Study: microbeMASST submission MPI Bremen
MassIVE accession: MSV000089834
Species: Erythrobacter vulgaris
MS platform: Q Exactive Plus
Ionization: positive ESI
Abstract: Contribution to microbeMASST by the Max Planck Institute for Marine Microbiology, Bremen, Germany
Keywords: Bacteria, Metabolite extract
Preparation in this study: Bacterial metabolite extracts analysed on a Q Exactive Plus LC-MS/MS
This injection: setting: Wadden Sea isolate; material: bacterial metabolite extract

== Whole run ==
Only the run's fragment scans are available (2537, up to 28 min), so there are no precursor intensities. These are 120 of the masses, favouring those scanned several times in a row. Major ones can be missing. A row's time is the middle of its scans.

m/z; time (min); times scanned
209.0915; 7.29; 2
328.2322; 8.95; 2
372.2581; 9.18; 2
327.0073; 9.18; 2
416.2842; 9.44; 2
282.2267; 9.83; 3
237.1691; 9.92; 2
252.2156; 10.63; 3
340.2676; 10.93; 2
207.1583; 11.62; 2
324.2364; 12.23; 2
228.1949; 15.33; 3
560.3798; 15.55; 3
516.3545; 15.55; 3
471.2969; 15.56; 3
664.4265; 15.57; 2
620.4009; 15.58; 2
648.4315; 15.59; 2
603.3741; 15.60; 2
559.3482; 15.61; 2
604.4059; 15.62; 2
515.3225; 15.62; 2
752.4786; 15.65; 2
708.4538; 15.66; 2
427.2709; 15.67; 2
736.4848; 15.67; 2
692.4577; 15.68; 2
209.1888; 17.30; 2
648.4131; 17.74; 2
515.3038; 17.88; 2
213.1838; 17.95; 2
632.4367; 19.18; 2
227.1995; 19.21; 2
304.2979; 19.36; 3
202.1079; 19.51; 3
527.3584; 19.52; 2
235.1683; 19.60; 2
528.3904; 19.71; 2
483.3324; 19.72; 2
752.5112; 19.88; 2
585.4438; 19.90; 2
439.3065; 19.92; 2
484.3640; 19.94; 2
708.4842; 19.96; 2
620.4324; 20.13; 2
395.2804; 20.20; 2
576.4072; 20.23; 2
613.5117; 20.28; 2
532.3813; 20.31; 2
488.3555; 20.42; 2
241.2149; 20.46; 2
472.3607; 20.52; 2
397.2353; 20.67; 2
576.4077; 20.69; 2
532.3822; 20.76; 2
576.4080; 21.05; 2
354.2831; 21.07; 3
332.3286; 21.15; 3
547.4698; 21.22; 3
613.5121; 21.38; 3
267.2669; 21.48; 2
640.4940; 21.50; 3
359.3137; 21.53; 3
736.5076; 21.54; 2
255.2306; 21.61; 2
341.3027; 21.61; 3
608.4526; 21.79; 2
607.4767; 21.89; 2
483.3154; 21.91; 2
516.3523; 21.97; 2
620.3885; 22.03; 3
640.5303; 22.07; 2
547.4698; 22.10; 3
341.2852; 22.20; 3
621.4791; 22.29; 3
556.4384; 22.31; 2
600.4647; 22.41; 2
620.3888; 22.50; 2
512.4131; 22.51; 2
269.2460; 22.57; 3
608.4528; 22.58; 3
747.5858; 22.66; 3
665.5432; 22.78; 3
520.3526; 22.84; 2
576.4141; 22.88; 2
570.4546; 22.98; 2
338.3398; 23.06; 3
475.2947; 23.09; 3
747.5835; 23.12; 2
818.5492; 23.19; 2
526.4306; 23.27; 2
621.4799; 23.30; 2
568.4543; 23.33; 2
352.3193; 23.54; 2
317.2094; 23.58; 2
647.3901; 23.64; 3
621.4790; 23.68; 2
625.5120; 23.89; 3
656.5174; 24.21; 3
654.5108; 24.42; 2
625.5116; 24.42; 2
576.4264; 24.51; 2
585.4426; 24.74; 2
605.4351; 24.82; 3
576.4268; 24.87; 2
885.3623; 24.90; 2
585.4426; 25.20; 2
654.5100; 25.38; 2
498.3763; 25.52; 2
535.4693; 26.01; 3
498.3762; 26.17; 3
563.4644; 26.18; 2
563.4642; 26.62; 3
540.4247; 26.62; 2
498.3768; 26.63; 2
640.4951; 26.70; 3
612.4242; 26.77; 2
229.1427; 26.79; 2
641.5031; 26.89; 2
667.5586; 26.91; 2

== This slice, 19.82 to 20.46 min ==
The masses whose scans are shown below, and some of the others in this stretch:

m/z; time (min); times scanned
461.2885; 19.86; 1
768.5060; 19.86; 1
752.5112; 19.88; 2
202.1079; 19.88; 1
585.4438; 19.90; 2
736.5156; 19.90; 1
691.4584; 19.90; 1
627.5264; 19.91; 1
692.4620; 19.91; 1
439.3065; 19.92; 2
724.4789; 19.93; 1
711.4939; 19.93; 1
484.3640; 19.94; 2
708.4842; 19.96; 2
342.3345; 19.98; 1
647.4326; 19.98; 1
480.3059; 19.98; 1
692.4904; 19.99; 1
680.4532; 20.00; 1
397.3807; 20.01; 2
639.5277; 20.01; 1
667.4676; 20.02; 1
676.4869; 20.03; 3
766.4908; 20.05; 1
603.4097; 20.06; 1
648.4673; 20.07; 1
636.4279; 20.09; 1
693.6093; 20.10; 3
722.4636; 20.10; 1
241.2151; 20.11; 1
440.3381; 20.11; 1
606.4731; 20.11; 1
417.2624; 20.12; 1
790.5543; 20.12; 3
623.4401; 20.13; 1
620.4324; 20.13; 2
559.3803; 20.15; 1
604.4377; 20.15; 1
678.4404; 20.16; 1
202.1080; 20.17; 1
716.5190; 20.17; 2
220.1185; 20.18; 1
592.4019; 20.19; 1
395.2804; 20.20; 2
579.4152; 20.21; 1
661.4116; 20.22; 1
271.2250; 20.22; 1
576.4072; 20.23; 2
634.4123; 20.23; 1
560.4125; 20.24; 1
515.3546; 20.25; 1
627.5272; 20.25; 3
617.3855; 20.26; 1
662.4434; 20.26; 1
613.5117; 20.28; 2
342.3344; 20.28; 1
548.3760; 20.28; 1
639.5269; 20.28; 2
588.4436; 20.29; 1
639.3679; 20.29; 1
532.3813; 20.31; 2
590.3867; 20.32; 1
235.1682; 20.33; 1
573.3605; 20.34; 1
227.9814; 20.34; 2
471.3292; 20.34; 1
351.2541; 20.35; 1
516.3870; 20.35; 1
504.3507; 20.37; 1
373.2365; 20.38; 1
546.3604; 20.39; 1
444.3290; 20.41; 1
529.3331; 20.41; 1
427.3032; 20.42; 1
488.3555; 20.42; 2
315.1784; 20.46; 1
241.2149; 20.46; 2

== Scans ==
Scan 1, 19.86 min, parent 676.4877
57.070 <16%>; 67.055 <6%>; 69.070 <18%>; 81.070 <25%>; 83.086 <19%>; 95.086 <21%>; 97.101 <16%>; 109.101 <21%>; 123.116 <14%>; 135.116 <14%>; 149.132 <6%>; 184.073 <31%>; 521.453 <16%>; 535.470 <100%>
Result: The ion is C36H71NO8P+. Confidence 1.00. Likely class: Glycerophospholipids.
Peak formulas, by exact mass: 535.470: C34H63O4+ loss of C2H8NO4P | 184.073: C5H15NO4P+ | 149.132: C11H17+ | 135.116: C10H15+ | 123.116: C9H15+ | 109.101: C8H13+ | 97.101: C7H13+ | 95.086: C7H11+ | 83.086: C6H11+ | 81.070: C6H9+ | 69.070: C5H9+ | 67.055: C5H7+ | 57.070: C4H9+

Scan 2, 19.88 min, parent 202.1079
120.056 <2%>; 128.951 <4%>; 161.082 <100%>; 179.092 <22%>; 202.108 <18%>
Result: The ion is C10H12N5+. Confidence 0.99.
Peak formulas, by exact mass: 202.108: C10H12N5+ (precursor) | 161.082: C8H9N4+ loss of C2H3N

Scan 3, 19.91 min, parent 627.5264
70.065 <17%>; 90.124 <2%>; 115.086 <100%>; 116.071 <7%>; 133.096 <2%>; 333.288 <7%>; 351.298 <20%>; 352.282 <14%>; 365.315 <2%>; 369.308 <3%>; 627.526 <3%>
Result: Ion C36H71N2O6+, likely [M+H]+ of C36H70N2O6; structure open. Confidence 0.92.
Peak formulas, by exact mass: 627.526: C36H71N2O6+ (precursor) | 333.288: C21H37N2O+ | 116.071: C5H10NO2+ | 115.086: C5H11N2O+ | 70.065: C4H8N+

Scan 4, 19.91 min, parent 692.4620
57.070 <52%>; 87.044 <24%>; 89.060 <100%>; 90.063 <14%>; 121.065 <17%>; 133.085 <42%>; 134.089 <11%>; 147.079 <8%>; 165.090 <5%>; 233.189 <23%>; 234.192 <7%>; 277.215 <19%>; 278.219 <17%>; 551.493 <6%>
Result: Ion C36H67O12+, likely [M+H]+ of C36H66O12; structure open. The selected precursor is its M+1 isotope peak. Confidence 0.84.

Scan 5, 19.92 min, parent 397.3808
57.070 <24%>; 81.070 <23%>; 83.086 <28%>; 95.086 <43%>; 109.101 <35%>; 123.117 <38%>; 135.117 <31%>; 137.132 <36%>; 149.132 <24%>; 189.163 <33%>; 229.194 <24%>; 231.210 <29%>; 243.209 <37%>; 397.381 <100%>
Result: The ion is C29H49+. Confidence 0.99.
Peak formulas, by exact mass: 397.381: C29H49+ (precursor) | 243.209: C18H27+ loss of C11H22 | 231.210: C17H27+ loss of C12H22 | 229.194: C17H25+ loss of C12H24 | 189.163: C14H21+ | 149.132: C11H17+ | 137.132: C10H17+ | 135.117: C10H15+ | 123.117: C9H15+ | 109.101: C8H13+ | 95.086: C7H11+ | 83.086: C6H11+ | 81.070: C6H9+ | 57.070: C4H9+

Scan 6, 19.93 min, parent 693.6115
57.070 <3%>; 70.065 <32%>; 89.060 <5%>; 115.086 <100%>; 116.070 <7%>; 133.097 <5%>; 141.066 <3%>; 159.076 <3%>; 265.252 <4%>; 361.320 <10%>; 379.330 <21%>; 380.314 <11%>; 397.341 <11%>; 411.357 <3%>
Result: Ion C42H81N2O5+, likely [M+H]+ of C42H80N2O5; structure open. Confidence 0.98. Likely class: Carboxylic acids and derivatives.
Chance of each structure for C42H80N2O5 [M+H]+: CCCCCCCCCCCCCCCC(CC(=O)NC(CCCN)C(=O)O)OC(=O)CCCCCCCCCC1CC1CCCCCC 0.24 | CCCCCCCCCC=CCCCCCCCC(=O)OC(CCCCCCCCC)CCCCCCCC(=O)NC(CCCN)C(=O)O 0.03 | CCCCCCCCC=CCCCCCCCCC(=O)OC(CCCCCCCCCCCCCCC)CC(=O)NC(CCCN)C(=O)O (in silico) 0.03 | other 0.70
Peak formulas, by exact mass: 397.341: C23H45N2O3+ | 380.314: C23H42NO3+ | 379.330: C23H43N2O2+ | 361.320: C23H41N2O+ | 133.097: C5H13N2O2+ | 116.070: C5H10NO2+ | 115.086: C5H11N2O+ | 70.065: C4H8N+

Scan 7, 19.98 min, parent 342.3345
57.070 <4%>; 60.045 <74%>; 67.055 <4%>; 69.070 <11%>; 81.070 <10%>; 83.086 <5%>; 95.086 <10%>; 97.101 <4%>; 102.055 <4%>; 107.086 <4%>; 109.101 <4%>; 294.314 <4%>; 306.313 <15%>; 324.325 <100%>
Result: Ion C21H44NO2+, likely [M+H]+ of C21H43NO2; structure open. Confidence 0.89.
Peak formulas, by exact mass: 324.325: C21H42NO+ loss of H2O | 294.314: C20H40N+ loss of CH4O2 | 95.086: C7H11+ | 83.086: C6H11+ | 81.070: C6H9+ | 69.070: C5H9+ | 60.045: C2H6NO+

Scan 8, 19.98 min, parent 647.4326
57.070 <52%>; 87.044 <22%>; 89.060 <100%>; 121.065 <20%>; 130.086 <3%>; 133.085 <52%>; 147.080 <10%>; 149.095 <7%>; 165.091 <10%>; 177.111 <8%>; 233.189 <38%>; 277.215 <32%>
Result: The ion is C34H63O11+. Confidence 0.93. Likely class: Benzene and substituted derivatives.
Peak formulas, by exact mass: 233.189: C16H25O+ | 177.111: C8H17O4+ | 165.091: C10H13O2+ | 149.095: C10H13O+ | 147.080: C10H11O+ | 133.085: C6H13O3+ | 121.065: C8H9O+ | 89.060: C4H9O2+ | 87.044: C4H7O2+ | 57.070: C4H9+

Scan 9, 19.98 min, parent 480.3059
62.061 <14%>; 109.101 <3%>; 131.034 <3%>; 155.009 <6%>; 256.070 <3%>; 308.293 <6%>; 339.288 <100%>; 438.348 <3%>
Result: LPE 18:1, C23H46NO7P, [M+H]+; lysophosphatidylethanolamine by its class-specific fragments.
Peak formulas, by exact mass: 339.288: C21H39O3+ loss of C2H8NO4P | 155.009: C3H8O5P+ | 62.061: C2H8NO+

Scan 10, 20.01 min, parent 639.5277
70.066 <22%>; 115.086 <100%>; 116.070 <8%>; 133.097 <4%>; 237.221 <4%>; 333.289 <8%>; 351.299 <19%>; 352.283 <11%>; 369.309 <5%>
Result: Ion C37H71N2O6+, likely [M+H]+ of C37H70N2O6; structure open. Confidence 0.90.
Peak formulas, by exact mass: 369.309: C21H41N2O3+ | 352.283: C21H38NO3+ | 351.299: C21H39N2O2+ | 333.289: C21H37N2O+ | 237.221: C16H29O+ | 116.070: C5H10NO2+ | 115.086: C5H11N2O+ | 70.066: C4H8N+

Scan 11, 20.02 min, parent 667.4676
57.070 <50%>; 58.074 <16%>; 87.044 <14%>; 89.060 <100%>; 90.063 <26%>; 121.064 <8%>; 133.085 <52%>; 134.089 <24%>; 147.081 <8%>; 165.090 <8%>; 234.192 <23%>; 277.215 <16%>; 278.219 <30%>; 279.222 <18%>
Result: Fragments with one fitting formula: 121.064 C8H9O+, 89.060 C4H9O2+, 87.044 C4H7O2+.

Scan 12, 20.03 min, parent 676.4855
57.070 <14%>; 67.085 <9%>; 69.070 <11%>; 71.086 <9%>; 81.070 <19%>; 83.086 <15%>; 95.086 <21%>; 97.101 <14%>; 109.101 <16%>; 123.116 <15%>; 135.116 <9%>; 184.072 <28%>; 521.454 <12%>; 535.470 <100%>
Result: The ion is C36H71NO8P+. Confidence 1.00. Likely class: Glycerophospholipids.
Peak formulas, by exact mass: 535.470: C34H63O4+ loss of C2H8NO4P | 521.454: C33H61O4+ loss of C3H10NO4P | 184.072: C5H15NO4P+ | 135.116: C10H15+ | 123.116: C9H15+ | 109.101: C8H13+ | 97.101: C7H13+ | 95.086: C7H11+ | 83.086: C6H11+ | 81.070: C6H9+ | 71.086: C5H11+ | 69.070: C5H9+ | 57.070: C4H9+

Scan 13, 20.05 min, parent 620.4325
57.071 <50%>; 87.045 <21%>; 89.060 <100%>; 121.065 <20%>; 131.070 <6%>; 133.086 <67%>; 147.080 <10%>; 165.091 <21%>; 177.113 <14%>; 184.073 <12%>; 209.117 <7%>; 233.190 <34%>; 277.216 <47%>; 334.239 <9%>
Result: Ion C32H62NO10+, likely [M+NH4]+ of C32H58O10; structure open. Confidence 0.98.
Chance of each structure for C32H58O10 [M+NH4]+: Igepal CA, CC(C)(C)CC(C)(C)c1ccc(OCCOCCOCCOCCOCCOCCOCCOCCOCCO)cc1 0.48 | CCCCCCCCc1ccc(OCCOCCOCCOCCOCCOCCOCCOCCOCCO)cc1 0.10 | other 0.42
Peak formulas, by exact mass: 277.216: C18H29O2+ | 233.190: C16H25O+ | 209.117: C12H17O3+ | 177.113: C8H17O4+ | 165.091: C10H13O2+ | 147.080: C10H11O+ | 133.086: C6H13O3+ | 131.070: C6H11O3+ | 121.065: C8H9O+ | 89.060: C4H9O2+ | 87.045: C4H7O2+ | 57.071: C4H9+

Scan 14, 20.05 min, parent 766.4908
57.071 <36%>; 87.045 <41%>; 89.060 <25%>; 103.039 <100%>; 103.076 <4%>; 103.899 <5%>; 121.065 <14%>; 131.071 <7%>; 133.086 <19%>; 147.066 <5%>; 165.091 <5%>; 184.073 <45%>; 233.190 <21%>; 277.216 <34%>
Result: Fragments with one fitting formula: 165.091 C10H13O2+, 133.086 C6H13O3+, 121.065 C8H9O+, 103.039 C4H7O3+, 89.060 C4H9O2+.

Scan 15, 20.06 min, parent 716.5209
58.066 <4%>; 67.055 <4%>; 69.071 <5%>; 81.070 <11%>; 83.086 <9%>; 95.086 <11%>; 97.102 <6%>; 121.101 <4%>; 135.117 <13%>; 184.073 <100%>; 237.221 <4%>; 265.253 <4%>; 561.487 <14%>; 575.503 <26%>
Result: The ion is C39H75NO8P+. Confidence 0.98. Likely class: Glycerophospholipids.
Peak formulas, by exact mass: 575.503: C37H67O4+ loss of C2H8NO4P | 561.487: C36H65O4+ loss of C3H10NO4P | 237.221: C16H29O+ | 184.073: C5H15NO4P+ | 135.117: C10H15+ | 97.102: C7H13+ | 95.086: C7H11+ | 83.086: C6H11+ | 81.070: C6H9+ | 69.071: C5H9+ | 67.055: C5H7+ | 58.066: C3H8N+

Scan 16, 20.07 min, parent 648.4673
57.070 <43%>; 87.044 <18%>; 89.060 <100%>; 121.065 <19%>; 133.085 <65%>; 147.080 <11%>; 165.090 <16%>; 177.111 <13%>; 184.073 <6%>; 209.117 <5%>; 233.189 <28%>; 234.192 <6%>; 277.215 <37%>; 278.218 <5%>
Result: Ion C34H66NO10+, likely [M+NH4]+ of C34H62O10; structure open. Confidence 0.96. Likely class: Benzene and substituted derivatives.
Chance of each structure for C34H62O10 [M+NH4]+: CCOCCOCCOCCOCCOCCOCCOCCOCCOCCOc1ccc(C(C)(C)CC(C)(C)C)cc1 (in silico) 0.19 | other 0.81
Peak formulas, by exact mass: 277.215: C18H29O2+ | 233.189: C16H25O+ | 209.117: C12H17O3+ | 165.090: C10H13O2+ | 147.080: C10H11O+ | 121.065: C8H9O+ | 87.044: C4H7O2+ | 57.070: C4H9+

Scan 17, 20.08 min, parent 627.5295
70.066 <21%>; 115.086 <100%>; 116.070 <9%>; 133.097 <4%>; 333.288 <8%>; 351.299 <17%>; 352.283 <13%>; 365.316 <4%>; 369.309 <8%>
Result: Ion C36H71N2O6+, likely [M+H]+ of C36H70N2O6; structure open. Confidence 0.92. Likely class: Carboxylic acids and derivatives.
Peak formulas, by exact mass: 369.309: C21H41N2O3+ | 352.283: C21H38NO3+ | 351.299: C21H39N2O2+ | 333.288: C21H37N2O+ | 116.070: C5H10NO2+ | 115.086: C5H11N2O+ | 70.066: C4H8N+

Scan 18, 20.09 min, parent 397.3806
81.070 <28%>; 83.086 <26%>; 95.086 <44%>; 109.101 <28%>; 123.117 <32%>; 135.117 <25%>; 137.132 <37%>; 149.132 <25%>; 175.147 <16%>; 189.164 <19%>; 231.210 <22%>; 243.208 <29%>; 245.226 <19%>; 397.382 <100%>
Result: The ion is C29H49+. Confidence 0.99. Likely class: Steroids and steroid derivatives.
Peak formulas, by exact mass: 397.382: C29H49+ (precursor) | 245.226: C18H29+ loss of C11H20 | 231.210: C17H27+ loss of C12H22 | 189.164: C14H21+ | 175.147: C13H19+ | 149.132: C11H17+ | 137.132: C10H17+ | 135.117: C10H15+ | 123.117: C9H15+ | 109.101: C8H13+ | 95.086: C7H11+ | 83.086: C6H11+ | 81.070: C6H9+

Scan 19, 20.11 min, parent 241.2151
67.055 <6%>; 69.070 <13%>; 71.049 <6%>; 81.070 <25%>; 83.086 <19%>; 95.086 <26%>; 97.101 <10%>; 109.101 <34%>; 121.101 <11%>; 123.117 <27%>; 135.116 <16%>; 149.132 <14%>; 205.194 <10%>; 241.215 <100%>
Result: The ion is C15H29O2+. Confidence 0.99.
Peak formulas, by exact mass: 241.215: C15H29O2+ (precursor) | 205.194: C15H25+ loss of 2 H2O | 123.117: C9H15+ loss of C6H14O2 | 121.101: C9H13+ | 109.101: C8H13+ loss of C7H16O2 | 97.101: C7H13+ loss of C8H16O2 | 95.086: C7H11+ loss of C8H18O2 | 83.086: C6H11+ loss of C9H18O2 | 81.070: C6H9+ loss of C9H20O2 | 71.049: C4H7O+ loss of C11H22O | 69.070: C5H9+ loss of C10H20O2 | 67.055: C5H7+ loss of C10H22O2

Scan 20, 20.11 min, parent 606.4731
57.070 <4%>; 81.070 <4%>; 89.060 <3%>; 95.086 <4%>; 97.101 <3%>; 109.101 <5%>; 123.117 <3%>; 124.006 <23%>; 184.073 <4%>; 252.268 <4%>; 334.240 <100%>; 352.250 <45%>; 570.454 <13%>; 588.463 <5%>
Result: Ion C33H68NO6S+, likely [M+H]+ of C33H67NO6S; structure open. Confidence 0.86. Likely class: Fatty Acyls.
Chance of each structure for C33H67NO6S [M+H]+: CC(C)CCCCCCCCCCCC(O)C(=O)NC(CS(=O)(=O)O)C(O)CCCCCCCCCCCC(C)C (in silico) 0.07 | CCCCCCCCCCCCCCC(O)C(=O)NC(CS(=O)(=O)O)C(O)CCCCCCCCCCCCCC 0.04 | other 0.89
Peak formulas, by exact mass: 588.463: C33H66NO5S+ loss of H2O | 570.454: C33H64NO4S+ loss of 2 H2O | 352.250: C17H38NO4S+ | 334.240: C17H36NO3S+ | 124.006: C2H6NO3S+ | 109.101: C8H13+ | 95.086: C7H11+

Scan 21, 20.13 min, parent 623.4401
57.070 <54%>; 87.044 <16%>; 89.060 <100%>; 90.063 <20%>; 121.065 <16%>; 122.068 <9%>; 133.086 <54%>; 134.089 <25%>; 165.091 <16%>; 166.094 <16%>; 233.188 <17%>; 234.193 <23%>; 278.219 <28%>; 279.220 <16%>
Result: Fragments with one fitting formula: 133.086 C6H13O3+, 121.065 C8H9O+, 89.060 C4H9O2+, 87.044 C4H7O2+, 57.070 C4H9+.

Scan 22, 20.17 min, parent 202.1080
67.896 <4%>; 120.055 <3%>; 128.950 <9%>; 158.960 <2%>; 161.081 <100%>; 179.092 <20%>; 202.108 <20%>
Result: The ion is C10H12N5+. Confidence 0.99.
Peak formulas, by exact mass: 202.108: C10H12N5+ (precursor) | 161.081: C8H9N4+ loss of C2H3N

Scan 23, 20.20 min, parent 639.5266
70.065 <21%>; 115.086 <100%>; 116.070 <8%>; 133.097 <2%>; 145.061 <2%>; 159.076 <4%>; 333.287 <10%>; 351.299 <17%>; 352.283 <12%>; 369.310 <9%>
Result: Ion C37H71N2O6+, likely [M+H]+ of C37H70N2O6; structure open. Confidence 0.90. Likely class: Carboxylic acids and derivatives.
Peak formulas, by exact mass: 369.310: C21H41N2O3+ | 352.283: C21H38NO3+ | 351.299: C21H39N2O2+ | 159.076: C6H11N2O3+ | 116.070: C5H10NO2+ | 115.086: C5H11N2O+ | 70.065: C4H8N+

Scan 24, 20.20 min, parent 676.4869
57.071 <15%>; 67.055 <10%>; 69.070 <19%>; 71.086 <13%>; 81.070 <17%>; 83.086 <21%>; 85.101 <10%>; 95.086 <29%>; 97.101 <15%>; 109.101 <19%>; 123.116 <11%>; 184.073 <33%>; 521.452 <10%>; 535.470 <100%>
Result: The ion is C36H71NO8P+. Confidence 1.00. Likely class: Glycerophospholipids.
Peak formulas, by exact mass: 535.470: C34H63O4+ loss of C2H8NO4P | 184.073: C5H15NO4P+ | 123.116: C9H15+ | 109.101: C8H13+ | 97.101: C7H13+ | 95.086: C7H11+ | 85.101: C6H13+ | 83.086: C6H11+ | 81.070: C6H9+ | 71.086: C5H11+ | 69.070: C5H9+ | 67.055: C5H7+ | 57.071: C4H9+

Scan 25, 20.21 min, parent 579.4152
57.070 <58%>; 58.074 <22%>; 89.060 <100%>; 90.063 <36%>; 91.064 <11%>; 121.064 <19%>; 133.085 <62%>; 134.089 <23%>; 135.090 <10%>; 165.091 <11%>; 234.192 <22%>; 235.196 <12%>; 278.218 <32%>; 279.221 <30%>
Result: Fragments with one fitting formula: 165.091 C10H13O2+, 121.064 C8H9O+, 89.060 C4H9O2+, 57.070 C4H9+.

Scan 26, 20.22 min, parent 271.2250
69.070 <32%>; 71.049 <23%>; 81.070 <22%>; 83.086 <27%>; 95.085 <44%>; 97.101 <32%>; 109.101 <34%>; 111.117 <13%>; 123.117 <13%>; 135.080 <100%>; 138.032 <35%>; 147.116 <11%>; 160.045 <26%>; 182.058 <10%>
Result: Ion C16H31O3+, likely [M+H]+ of C16H30O3; structure open. Confidence 0.84.
Peak formulas, by exact mass: 147.116: C11H15+ | 135.080: C9H11O+ | 123.117: C9H15+ loss of C7H16O3 | 111.117: C8H15+ loss of C8H16O3 | 109.101: C8H13+ loss of C8H18O3 | 97.101: C7H13+ loss of C9H18O3 | 95.085: C7H11+ loss of C9H20O3 | 83.086: C6H11+ loss of C10H20O3 | 81.070: C6H9+ loss of C10H22O3 | 71.049: C4H7O+ | 69.070: C5H9+

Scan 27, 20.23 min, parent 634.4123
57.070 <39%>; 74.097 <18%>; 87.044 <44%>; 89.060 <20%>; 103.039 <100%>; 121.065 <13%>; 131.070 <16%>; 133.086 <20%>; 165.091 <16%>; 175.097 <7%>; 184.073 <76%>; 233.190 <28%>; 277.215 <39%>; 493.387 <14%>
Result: Fragments with one fitting formula: 165.091 C10H13O2+, 133.086 C6H13O3+, 131.070 C6H11O3+, 121.065 C8H9O+, 103.039 C4H7O3+, 89.060 C4H9O2+, 87.044 C4H7O2+, 74.097 C4H12N+, 57.070 C4H9+.

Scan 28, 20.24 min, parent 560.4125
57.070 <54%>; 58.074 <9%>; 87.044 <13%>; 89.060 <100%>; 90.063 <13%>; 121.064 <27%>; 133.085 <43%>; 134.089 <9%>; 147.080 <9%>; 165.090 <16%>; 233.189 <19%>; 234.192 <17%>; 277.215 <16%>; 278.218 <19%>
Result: [M+NH4]+ of C30H54O8; best candidate, uncertain: CCOCCOCCOCCOCCOCCOCCOCCOc1ccc(C(C)(C)CC(C)(C)C)cc1. Confidence 0.53. Likely class: Benzene and substituted derivatives.
Chance of each structure for C30H54O8 [M+NH4]+: CCOCCOCCOCCOCCOCCOCCOCCOc1ccc(C(C)(C)CC(C)(C)C)cc1 0.53 | other 0.47
Peak formulas, by exact mass: 277.215: C18H29O2+ | 233.189: C16H25O+ | 165.090: C10H13O2+ | 147.080: C10H11O+ | 121.064: C8H9O+ | 87.044: C4H7O2+ | 57.070: C4H9+

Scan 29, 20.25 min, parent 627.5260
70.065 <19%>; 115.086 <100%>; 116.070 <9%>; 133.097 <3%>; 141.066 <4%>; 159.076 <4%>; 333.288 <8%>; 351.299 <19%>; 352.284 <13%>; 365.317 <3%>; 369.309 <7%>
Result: Ion C36H71N2O6+, likely [M+H]+ of C36H70N2O6; structure open. Confidence 0.92. Likely class: Carboxylic acids and derivatives.
Peak formulas, by exact mass: 369.309: C21H41N2O3+ | 352.284: C21H38NO3+ | 351.299: C21H39N2O2+ | 333.288: C21H37N2O+ | 159.076: C6H11N2O3+ | 116.070: C5H10NO2+ | 115.086: C5H11N2O+ | 70.065: C4H8N+

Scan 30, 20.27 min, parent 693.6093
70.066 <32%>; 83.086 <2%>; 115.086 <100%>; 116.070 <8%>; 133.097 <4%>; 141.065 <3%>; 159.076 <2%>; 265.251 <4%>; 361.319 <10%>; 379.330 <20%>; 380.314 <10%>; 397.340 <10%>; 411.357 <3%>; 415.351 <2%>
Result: Ion C42H81N2O5+, likely [M+H]+ of C42H80N2O5; structure open. Confidence 0.98. Likely class: Carboxylic acids and derivatives.
Chance of each structure for C42H80N2O5 [M+H]+: CCCCCCCCCCCCCCCC(CC(=O)NC(CCCN)C(=O)O)OC(=O)CCCCCCCCCC1CC1CCCCCC 0.24 | CCCCCCCCCC=CCCCCCCCC(=O)OC(CCCCCCCCC)CCCCCCCC(=O)NC(CCCN)C(=O)O 0.03 | CCCCCCCCC=CCCCCCCCCC(=O)OC(CCCCCCCCCCCCCCC)CC(=O)NC(CCCN)C(=O)O (in silico) 0.03 | other 0.70
Peak formulas, by exact mass: 397.340: C23H45N2O3+ | 380.314: C23H42NO3+ | 379.330: C23H43N2O2+ | 361.319: C23H41N2O+ | 133.097: C5H13N2O2+ | 116.070: C5H10NO2+ | 115.086: C5H11N2O+ | 70.066: C4H8N+

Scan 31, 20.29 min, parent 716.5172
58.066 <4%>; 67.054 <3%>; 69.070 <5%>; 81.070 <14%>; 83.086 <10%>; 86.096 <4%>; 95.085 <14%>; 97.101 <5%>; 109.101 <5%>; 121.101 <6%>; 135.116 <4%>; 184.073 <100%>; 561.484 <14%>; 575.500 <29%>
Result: The ion is C39H75NO8P+. Confidence 1.00. Likely class: Glycerophospholipids.
Peak formulas, by exact mass: 575.500: C37H67O4+ loss of C2H8NO4P | 184.073: C5H15NO4P+ | 135.116: C10H15+ | 121.101: C9H13+ | 109.101: C8H13+ | 97.101: C7H13+ | 95.085: C7H11+ | 86.096: C5H12N+ | 83.086: C6H11+ | 81.070: C6H9+ | 69.070: C5H9+ | 58.066: C3H8N+

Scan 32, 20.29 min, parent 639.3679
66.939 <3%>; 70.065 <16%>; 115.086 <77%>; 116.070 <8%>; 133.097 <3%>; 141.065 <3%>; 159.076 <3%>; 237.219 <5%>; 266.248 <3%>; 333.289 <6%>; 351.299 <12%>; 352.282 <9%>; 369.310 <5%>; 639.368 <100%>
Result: Fragments with one fitting formula: 116.070 C5H10NO2+, 115.086 C5H11N2O+, 70.065 C4H8N+.

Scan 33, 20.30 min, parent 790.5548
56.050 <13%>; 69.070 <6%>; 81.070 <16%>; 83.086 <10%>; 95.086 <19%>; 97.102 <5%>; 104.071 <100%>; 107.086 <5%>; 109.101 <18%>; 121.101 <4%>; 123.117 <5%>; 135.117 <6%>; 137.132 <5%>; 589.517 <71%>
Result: Likely the lipid PS 36:1 (C42H80NO10P, [M+H]+). Confidence 0.84.
Peak formulas, by exact mass: 589.517: C38H69O4+ | 137.132: C10H17+ | 135.117: C10H15+ | 123.117: C9H15+ | 121.101: C9H13+ | 109.101: C8H13+ | 107.086: C8H11+ | 104.071: C4H10NO2+ | 97.102: C7H13+ | 95.086: C7H11+ | 83.086: C6H11+ | 81.070: C6H9+ | 69.070: C5H9+ | 56.050: C3H6N+

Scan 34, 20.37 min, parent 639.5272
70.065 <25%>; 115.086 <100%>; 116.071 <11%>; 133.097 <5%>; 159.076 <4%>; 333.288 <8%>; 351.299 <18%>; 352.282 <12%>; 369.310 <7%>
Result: Ion C37H71N2O6+, likely [M+H]+ of C37H70N2O6; structure open. Confidence 0.91. Likely class: Carboxylic acids and derivatives.
Peak formulas, by exact mass: 369.310: C21H41N2O3+ | 351.299: C21H39N2O2+ | 133.097: C5H13N2O2+ | 116.071: C5H10NO2+ | 115.086: C5H11N2O+ | 70.065: C4H8N+

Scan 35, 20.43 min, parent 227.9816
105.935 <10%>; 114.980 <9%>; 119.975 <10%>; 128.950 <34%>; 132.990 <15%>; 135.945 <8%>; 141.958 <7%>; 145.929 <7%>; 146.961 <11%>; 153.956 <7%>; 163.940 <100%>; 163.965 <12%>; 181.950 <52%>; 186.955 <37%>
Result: Reads as inorganic or metal-containing ion. Confidence 0.80.

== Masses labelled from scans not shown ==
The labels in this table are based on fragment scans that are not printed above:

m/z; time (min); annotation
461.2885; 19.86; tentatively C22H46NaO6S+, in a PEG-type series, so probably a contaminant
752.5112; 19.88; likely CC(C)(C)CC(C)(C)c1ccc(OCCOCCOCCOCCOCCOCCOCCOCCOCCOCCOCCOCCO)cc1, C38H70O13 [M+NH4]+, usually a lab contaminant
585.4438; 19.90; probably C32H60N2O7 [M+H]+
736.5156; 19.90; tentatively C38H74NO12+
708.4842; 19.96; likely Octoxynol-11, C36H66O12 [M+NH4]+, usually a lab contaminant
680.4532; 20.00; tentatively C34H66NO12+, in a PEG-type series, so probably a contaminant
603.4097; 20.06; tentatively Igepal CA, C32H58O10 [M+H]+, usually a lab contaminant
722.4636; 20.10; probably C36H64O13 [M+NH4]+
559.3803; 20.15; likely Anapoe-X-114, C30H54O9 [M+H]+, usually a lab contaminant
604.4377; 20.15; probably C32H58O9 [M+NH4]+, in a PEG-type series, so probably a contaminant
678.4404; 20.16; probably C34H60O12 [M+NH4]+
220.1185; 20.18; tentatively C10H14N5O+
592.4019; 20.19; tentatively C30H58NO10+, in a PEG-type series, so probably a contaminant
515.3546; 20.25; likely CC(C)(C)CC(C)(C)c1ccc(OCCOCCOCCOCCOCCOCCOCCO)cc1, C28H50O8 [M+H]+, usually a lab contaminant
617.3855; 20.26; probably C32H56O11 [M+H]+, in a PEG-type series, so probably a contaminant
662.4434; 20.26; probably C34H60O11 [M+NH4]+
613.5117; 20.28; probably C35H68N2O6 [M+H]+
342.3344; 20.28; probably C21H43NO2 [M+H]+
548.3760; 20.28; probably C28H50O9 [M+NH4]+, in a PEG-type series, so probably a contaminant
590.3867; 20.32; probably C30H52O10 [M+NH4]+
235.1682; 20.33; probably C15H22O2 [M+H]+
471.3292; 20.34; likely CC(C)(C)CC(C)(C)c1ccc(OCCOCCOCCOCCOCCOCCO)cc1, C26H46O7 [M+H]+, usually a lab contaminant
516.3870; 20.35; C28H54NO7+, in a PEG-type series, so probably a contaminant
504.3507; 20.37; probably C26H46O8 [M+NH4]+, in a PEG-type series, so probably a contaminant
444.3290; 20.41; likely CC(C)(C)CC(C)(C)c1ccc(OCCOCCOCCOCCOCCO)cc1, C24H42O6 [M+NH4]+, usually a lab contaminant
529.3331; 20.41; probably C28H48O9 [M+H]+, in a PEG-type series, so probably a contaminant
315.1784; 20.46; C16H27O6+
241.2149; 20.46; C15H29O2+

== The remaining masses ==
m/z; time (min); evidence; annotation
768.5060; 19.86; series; likely an ethoxylated polymer, in a series with steps of C2H4O
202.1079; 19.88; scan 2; C10H12N5+
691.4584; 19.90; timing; probably [M+H]+ of the molecule that gives 708.4842 (likely Octoxynol-11), usually a lab contaminant
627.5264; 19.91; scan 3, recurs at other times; probably C36H70N2O6 [M+H]+ (perhaps background, or a peak's tail)
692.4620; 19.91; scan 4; perhaps an isotope peak of C36H67O12+
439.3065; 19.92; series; likely an ethoxylated polymer, in a series with steps of C2H4O
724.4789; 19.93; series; likely an ethoxylated polymer, in a series with steps of C2H4O
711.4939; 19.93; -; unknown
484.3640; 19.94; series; likely an ethoxylated polymer, in a series with steps of C2H4O
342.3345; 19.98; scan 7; probably C21H43NO2 [M+H]+
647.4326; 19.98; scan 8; C34H63O11+, in a PEG-type series, so probably a contaminant
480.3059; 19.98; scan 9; LPE 18:1, C23H46NO7P [M+H]+
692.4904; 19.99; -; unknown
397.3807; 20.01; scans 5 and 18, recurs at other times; C29H49+ (perhaps background, or a peak's tail)
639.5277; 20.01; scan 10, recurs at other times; probably C37H70N2O6 [M+H]+ (perhaps background, or a peak's tail)
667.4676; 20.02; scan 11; unknown
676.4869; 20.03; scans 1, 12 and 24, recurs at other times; C36H71NO8P+ (perhaps background, or a peak's tail)
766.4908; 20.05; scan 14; unknown
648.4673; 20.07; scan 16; probably C34H62O10 [M+NH4]+
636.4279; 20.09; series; likely an ethoxylated polymer, in a series with steps of C2H4O
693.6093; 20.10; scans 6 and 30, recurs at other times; probably C42H80N2O5 [M+H]+ (perhaps background, or a peak's tail)
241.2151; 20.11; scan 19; C15H29O2+
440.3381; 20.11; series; likely an ethoxylated polymer, in a series with steps of C2H4O
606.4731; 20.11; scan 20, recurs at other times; probably C33H67NO6S [M+H]+ (perhaps background, or a peak's tail)
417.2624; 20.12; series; likely an ethoxylated polymer, in a series with steps of C2H4O
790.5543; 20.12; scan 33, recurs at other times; likely PS 36:1, C42H80NO10P [M+H]+ (perhaps background, or a peak's tail)
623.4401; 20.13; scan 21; unknown
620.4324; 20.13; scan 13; probably C32H58O10 [M+NH4]+, in a PEG-type series, so probably a contaminant
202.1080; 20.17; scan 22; C10H12N5+
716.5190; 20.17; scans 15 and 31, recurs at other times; C39H75NO8P+ (perhaps background, or a peak's tail)
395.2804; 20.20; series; likely an ethoxylated polymer, in a series with steps of C2H4O
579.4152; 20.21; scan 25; unknown
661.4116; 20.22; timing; probably [M+H]+ of the molecule that gives 678.4404 (C34H60O12)
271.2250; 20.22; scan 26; probably C16H30O3 [M+H]+
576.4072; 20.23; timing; probably [M+NH4]+ of the molecule that gives 559.3803 (likely Anapoe-X-114), usually a lab contaminant
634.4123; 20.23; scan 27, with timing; probably [M+NH4]+ of the molecule that gives 617.3855 (C32H56O11), in a PEG-type series, so probably a contaminant
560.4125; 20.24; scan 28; tentatively CCOCCOCCOCCOCCOCCOCCOCCOc1ccc(C(C)(C)CC(C)(C)C)cc1, C30H54O8 [M+NH4]+, usually a lab contaminant
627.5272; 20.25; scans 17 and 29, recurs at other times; probably C36H70N2O6 [M+H]+ (perhaps background, or a peak's tail)
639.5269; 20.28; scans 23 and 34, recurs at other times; probably C37H70N2O6 [M+H]+ (perhaps background, or a peak's tail)
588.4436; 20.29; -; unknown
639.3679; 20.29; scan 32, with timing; probably [M+Na]+ of the molecule that gives 617.3855 (C32H56O11), in a PEG-type series, so probably a contaminant
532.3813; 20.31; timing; probably [M+NH4]+ of the molecule that gives 515.3546 (C28H50O8), usually a lab contaminant
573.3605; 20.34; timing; probably [M+H]+ of the molecule that gives 590.3867 (C30H52O10)
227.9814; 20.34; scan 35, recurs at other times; probably an inorganic or metal-containing ion (perhaps background, or a peak's tail)
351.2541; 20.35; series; likely an ethoxylated polymer, in a series with steps of C2H4O
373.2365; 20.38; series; likely an ethoxylated polymer, in a series with steps of C2H4O
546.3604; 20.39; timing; probably [M+NH4]+ of the molecule that gives 529.3331 (C28H48O9), in a PEG-type series, so probably a contaminant
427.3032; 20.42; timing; probably [M+H]+ of the molecule that gives 444.3290 (likely CC(C)(C)CC(C)(C)c1ccc(OCCOCCOCCOCCOCCO)cc1), usually a lab contaminant
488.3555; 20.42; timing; probably [M+NH4]+ of the molecule that gives 471.3292 (C26H46O7), usually a lab contaminant

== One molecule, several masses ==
- At 19.96 min, 2 masses probably come from one molecule, likely Octoxynol-11 (C36H66O12), usually a lab contaminant: 708.4842 [M+NH4]+ and 691.4584 [M+H]+.
- At 20.15 min, 2 masses probably come from one molecule, likely Anapoe-X-114 (C30H54O9), usually a lab contaminant: 559.3803 [M+H]+ and 576.4072 [M+NH4]+.
- At 20.16 min, 2 masses probably come from one molecule, C34H60O12: 678.4404 [M+NH4]+ and 661.4116 [M+H]+.
- At 20.25 min, 2 masses probably come from one molecule, likely CC(C)(C)CC(C)(C)c1ccc(OCCOCCOCCOCCOCCOCCOCCO)cc1 (C28H50O8), usually a lab contaminant: 515.3546 [M+H]+ and 532.3813 [M+NH4]+.
- At 20.26 min, 3 masses probably come from one molecule, C32H56O11, in a PEG-type series, so probably a contaminant: 617.3855 [M+H]+, 639.3679 [M+Na]+ and 634.4123 [M+NH4]+.
- At 20.32 min, 2 masses probably come from one molecule, C30H52O10: 590.3867 [M+NH4]+ and 573.3605 [M+H]+.
- At 20.34 min, 2 masses probably come from one molecule, likely CC(C)(C)CC(C)(C)c1ccc(OCCOCCOCCOCCOCCOCCO)cc1 (C26H46O7), usually a lab contaminant: 471.3292 [M+H]+ and 488.3555 [M+NH4]+.
- At 20.41 min, 2 masses probably come from one molecule, likely CC(C)(C)CC(C)(C)c1ccc(OCCOCCOCCOCCOCCO)cc1 (C24H42O6), usually a lab contaminant: 444.3290 [M+NH4]+ and 427.3032 [M+H]+.
- At 20.41 min, 2 masses probably come from one molecule, C28H48O9, in a PEG-type series, so probably a contaminant: 529.3331 [M+H]+ and 546.3604 [M+NH4]+.